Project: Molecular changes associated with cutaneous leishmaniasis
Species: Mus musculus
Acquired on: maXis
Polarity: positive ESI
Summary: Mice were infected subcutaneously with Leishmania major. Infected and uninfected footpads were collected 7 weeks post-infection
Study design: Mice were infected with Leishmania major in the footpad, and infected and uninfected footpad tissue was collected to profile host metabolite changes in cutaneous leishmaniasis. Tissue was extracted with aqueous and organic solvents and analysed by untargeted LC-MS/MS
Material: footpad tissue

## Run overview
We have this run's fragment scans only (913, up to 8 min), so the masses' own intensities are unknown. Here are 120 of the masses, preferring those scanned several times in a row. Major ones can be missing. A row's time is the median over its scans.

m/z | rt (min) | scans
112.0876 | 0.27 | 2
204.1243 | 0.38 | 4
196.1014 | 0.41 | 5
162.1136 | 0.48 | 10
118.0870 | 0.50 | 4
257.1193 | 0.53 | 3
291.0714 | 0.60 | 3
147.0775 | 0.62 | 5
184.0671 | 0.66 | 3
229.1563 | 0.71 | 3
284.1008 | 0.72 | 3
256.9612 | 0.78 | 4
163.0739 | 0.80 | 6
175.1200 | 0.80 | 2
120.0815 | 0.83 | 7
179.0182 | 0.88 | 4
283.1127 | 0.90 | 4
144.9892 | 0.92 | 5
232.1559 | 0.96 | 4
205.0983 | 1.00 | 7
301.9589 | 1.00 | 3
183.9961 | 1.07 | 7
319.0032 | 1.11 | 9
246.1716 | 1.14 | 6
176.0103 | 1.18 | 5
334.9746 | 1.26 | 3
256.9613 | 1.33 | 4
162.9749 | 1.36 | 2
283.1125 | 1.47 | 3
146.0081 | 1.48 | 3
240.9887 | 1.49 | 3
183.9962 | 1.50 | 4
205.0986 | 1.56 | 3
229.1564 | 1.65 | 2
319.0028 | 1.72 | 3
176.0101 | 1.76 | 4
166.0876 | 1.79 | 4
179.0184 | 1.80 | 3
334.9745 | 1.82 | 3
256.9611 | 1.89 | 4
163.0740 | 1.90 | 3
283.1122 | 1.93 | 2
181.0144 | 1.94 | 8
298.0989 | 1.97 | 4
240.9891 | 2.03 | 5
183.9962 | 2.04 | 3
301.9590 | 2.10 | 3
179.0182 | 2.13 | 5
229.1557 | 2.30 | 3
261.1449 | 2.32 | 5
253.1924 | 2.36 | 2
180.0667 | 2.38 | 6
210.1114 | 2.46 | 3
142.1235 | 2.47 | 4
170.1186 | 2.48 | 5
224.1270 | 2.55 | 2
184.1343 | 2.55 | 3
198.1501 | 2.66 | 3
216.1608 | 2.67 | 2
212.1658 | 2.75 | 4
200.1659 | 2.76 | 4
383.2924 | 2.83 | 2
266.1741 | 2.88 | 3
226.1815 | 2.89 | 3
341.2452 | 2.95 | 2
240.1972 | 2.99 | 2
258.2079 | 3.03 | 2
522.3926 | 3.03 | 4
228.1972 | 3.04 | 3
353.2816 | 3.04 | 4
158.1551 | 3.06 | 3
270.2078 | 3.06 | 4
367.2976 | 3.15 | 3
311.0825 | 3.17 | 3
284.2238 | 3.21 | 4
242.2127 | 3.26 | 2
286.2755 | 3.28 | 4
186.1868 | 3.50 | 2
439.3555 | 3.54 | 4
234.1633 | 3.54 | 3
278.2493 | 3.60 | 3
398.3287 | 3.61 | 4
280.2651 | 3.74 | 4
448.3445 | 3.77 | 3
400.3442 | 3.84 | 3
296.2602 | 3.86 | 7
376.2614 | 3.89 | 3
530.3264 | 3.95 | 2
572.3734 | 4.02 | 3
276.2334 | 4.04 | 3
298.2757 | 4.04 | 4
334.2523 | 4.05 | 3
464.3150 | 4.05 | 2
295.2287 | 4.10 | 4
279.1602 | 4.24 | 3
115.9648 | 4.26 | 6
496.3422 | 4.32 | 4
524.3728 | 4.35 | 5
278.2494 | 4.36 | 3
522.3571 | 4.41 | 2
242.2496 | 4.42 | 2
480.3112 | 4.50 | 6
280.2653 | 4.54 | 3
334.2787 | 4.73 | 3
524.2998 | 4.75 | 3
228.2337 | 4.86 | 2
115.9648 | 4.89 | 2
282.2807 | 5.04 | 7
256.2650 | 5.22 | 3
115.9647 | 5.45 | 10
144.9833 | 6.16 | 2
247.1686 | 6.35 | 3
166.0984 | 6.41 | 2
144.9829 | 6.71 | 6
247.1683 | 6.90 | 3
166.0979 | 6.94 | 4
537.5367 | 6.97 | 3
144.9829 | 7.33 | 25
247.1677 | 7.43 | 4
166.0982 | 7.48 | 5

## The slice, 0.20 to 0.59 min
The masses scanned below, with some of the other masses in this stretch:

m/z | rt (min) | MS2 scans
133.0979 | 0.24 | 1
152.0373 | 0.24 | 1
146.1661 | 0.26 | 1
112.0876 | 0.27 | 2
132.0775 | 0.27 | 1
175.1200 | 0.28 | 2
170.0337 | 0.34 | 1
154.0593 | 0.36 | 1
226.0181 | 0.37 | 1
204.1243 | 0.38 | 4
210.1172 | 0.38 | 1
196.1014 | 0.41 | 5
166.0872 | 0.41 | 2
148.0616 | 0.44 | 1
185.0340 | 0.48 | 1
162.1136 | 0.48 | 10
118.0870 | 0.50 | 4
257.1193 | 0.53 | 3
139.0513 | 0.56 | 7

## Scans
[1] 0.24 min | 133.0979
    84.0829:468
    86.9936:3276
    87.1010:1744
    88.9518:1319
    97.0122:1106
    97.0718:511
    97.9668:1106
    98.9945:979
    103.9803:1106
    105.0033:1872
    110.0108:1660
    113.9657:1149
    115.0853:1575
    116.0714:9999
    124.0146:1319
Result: The ion is C5H13N2O2+. Some main peaks are unassigned, so the spectrum may be mixed.

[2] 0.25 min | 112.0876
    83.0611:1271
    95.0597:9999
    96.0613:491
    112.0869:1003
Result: Fragments: 95.0597 C5H7N2+, 83.0611 C4H7N2+. The ion is C5H10N3+. (p = 1.00) Class: Organonitrogen compounds. Possibly formed in the source.

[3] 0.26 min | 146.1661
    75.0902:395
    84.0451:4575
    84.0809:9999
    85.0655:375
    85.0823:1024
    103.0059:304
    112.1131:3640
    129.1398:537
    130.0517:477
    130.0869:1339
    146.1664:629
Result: The ion is C7H20N3+. Some main peaks are unassigned, so the spectrum may be mixed.

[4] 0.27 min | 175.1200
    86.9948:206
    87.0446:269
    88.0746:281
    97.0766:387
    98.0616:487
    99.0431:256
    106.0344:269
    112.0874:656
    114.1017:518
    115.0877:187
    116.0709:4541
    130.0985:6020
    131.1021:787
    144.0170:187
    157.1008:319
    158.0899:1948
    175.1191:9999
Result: Assigned ions: 130.0985 C5H12N3O+, 116.0709 C5H10NO2+. [M+H]+ of C6H14N4O2, probably Arginine, NC(N)=NCCCC(N)C(=O)O. (p = 0.88). Class: Carboxylic acids and derivatives.
Ranked candidates for C6H14N4O2 [M+H]+: Arginine, NC(N)=NCCCC(N)C(=O)O (88%); none of these (12%)

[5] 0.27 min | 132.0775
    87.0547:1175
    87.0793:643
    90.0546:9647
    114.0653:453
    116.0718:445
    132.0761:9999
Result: [M+H]+ of C4H9N3O2, probably Creatine, CN(CC(=O)O)C(=N)N. (p = 0.86). Class: Carboxylic acids and derivatives.
Ranked candidates for C4H9N3O2 [M+H]+: Creatine, CN(CC(=O)O)C(=N)N (86%); none of these (14%)

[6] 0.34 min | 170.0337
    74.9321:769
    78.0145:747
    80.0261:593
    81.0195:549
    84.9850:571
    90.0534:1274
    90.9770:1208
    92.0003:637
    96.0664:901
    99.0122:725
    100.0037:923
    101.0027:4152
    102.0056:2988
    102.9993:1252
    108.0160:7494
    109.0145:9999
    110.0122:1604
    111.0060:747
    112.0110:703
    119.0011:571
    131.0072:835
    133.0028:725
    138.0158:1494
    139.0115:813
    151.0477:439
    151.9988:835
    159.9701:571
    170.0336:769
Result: Elutes with scan 5, and the two masses fit one molecule, C4H9N3O2, as [M+H]+ there and [M+K]+ here. The ion is then C4H9KN3O2+.

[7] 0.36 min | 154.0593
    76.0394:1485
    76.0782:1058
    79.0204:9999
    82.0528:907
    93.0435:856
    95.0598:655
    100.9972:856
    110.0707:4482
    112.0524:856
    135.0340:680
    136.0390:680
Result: The ion is C4H9N3NaO2+. This ion alone may not settle the call. Some main peaks are unassigned, so the spectrum may be mixed.

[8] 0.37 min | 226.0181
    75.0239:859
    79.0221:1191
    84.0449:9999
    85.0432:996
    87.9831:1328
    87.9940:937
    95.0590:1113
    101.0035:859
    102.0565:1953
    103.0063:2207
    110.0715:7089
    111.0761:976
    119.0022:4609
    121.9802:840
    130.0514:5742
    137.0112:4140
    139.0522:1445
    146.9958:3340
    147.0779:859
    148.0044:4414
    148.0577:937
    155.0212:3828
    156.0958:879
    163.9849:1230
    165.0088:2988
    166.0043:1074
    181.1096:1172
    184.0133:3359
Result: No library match. Formula: undetermined. By mass alone: 84.0449 C4H6NO+. Possible markers: 84.0449 (glutamate or glutamine fragment).

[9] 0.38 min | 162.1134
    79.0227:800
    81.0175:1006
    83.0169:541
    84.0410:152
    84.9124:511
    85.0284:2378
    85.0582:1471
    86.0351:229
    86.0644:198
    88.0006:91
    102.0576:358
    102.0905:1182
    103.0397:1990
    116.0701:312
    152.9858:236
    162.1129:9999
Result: Fragments: 116.0701 C5H10NO2+, 103.0397 C4H7O3+, 102.0905 C5H12NO+, 85.0284 C4H5O2+. The ion is C7H16NO3+. (p = 0.98)

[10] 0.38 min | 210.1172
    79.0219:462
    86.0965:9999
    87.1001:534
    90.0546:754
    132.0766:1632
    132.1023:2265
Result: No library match. Candidate ion formulas, none certain: C8H20NO3S+, score 0.50. Assuming C8H20NO3S+: assigned product ions: 132.1023 C6H14NO2+, 86.0965 C5H12N+.

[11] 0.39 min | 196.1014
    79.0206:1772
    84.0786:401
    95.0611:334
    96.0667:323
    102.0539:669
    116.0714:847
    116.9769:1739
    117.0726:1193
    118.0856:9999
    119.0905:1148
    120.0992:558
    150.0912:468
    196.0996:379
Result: Ion formula probably C7H18NO3S+. A better scan would help confirm this. (p = 0.68)

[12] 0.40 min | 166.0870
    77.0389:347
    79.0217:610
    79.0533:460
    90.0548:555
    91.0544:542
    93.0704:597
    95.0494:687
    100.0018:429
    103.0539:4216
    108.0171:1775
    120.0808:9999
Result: The precursor loses CH2O2 (formic acid (or H2O + CO)) to 120.0808. Diagnostic: 120.0808 phenylalanine immonium. Level 3: C9H11NO2 | [M+H]+ | Phenylalanine or isomer | NC(Cc1ccccc1)C(=O)O. (Organic acids and derivatives / Carboxylic acids and derivatives)

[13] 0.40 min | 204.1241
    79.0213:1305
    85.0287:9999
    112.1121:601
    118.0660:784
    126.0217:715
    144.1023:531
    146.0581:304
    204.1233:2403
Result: Assigned ions: 118.0660 C8H8N+, 112.1121 C7H14N+, 85.0287 C4H5O2+. The ion is C9H18NO4+. (p = 1.00)

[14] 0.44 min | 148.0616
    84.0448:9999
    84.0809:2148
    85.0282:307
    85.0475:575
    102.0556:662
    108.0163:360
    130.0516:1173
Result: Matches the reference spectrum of glutamic acid. Formula C5H9NO4, ion [M+H]+, structure C(=O)(O)C(N)CCC(=O)O. (Organic acids and derivatives > Carboxylic acids and derivatives)

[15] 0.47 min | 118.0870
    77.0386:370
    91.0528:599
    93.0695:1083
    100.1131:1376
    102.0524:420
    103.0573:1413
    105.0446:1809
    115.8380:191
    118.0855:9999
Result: The ion is C5H12NO2+.

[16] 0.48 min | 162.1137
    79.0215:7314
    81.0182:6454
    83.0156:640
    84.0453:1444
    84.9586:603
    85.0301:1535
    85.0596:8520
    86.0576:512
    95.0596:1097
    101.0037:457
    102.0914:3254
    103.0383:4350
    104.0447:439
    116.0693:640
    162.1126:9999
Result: Fragment formulas: 103.0383 C4H7O3+, 102.0914 C5H12NO+. The ion is C7H16NO3+. Some main peaks are unassigned, so the spectrum may be mixed.

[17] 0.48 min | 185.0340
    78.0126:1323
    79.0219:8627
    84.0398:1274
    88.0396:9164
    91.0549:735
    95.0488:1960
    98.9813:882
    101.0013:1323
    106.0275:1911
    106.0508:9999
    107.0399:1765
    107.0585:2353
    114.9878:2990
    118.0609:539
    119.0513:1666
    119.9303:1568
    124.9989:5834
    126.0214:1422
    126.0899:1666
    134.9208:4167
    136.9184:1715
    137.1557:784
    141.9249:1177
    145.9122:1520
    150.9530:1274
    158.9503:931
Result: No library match. Formula: undetermined. By mass alone: 88.0396 C3H6NO2+.

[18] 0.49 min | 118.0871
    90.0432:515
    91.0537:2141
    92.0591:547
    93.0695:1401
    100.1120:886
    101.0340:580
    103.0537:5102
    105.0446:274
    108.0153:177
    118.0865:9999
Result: The ion is C5H12NO2+.

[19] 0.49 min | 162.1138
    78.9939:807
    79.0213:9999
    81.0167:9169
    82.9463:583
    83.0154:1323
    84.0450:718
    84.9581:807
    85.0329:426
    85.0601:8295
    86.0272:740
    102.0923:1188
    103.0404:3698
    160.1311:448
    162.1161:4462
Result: Fragments: 103.0404 C4H7O3+, 102.0923 C5H12NO+, 84.0450 C4H6NO+. The ion is C7H16NO3+. Some main peaks are unassigned, so the spectrum may be mixed.

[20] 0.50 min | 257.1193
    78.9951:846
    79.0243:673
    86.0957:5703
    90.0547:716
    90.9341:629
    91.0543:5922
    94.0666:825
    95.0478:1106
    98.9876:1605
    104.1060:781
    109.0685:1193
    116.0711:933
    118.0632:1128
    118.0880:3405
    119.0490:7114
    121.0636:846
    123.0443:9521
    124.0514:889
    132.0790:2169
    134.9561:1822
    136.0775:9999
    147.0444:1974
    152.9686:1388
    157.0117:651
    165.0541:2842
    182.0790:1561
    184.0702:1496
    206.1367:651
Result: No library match. Formula: undetermined. By mass alone: 118.0880 C5H12NO2+, 104.1060 C5H14NO+, 94.0666 C6H8N+, 90.0547 C3H8NO2+.

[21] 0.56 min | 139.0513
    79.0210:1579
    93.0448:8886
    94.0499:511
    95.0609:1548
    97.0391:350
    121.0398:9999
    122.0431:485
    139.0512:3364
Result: Fragments: 121.0398 C6H5N2O+, 93.0448 C5H5N2+. [M+H]+ of Urocanic acid (C6H6N2O2); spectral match. O=C(O)C=Cc1c[nH]cn1. (Organoheterocyclic compounds / Azoles)

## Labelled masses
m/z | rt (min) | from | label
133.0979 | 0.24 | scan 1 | probably C5H13N2O2+ (the spectrum may be mixed)
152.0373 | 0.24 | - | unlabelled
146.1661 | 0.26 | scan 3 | probably C7H20N3+ (the spectrum may be mixed)
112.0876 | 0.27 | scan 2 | C5H10N3+
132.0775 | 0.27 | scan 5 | likely Creatine, C4H9N3O2 [M+H]+
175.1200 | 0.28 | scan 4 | likely Arginine, C6H14N4O2 [M+H]+
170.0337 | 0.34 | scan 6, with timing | probably [M+K]+ of the molecule that gives 132.0775 (likely Creatine)
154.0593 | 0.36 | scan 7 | probably C4H9N3NaO2+ (the spectrum may be mixed)
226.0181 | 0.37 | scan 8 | unlabelled
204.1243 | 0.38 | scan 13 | C9H18NO4+
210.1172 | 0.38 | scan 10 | unlabelled
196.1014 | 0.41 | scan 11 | tentatively C7H18NO3S+
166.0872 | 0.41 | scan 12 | tentatively Phenylalanine or an isomer, C9H11NO2 [M+H]+
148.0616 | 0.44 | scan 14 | putatively glutamic acid, C5H9NO4 [M+H]+
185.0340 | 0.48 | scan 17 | unlabelled
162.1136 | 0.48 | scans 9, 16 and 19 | C7H16NO3+
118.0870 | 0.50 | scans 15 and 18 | probably C5H12NO2+
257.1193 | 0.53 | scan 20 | unlabelled
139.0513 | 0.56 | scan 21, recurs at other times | putatively Urocanic acid, C6H6N2O2 [M+H]+ (perhaps background, or a peak's tail)

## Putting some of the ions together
- At 0.27 min, 2 masses probably come from one molecule, likely Creatine (C4H9N3O2): 132.0775 [M+H]+ and 170.0337 [M+K]+.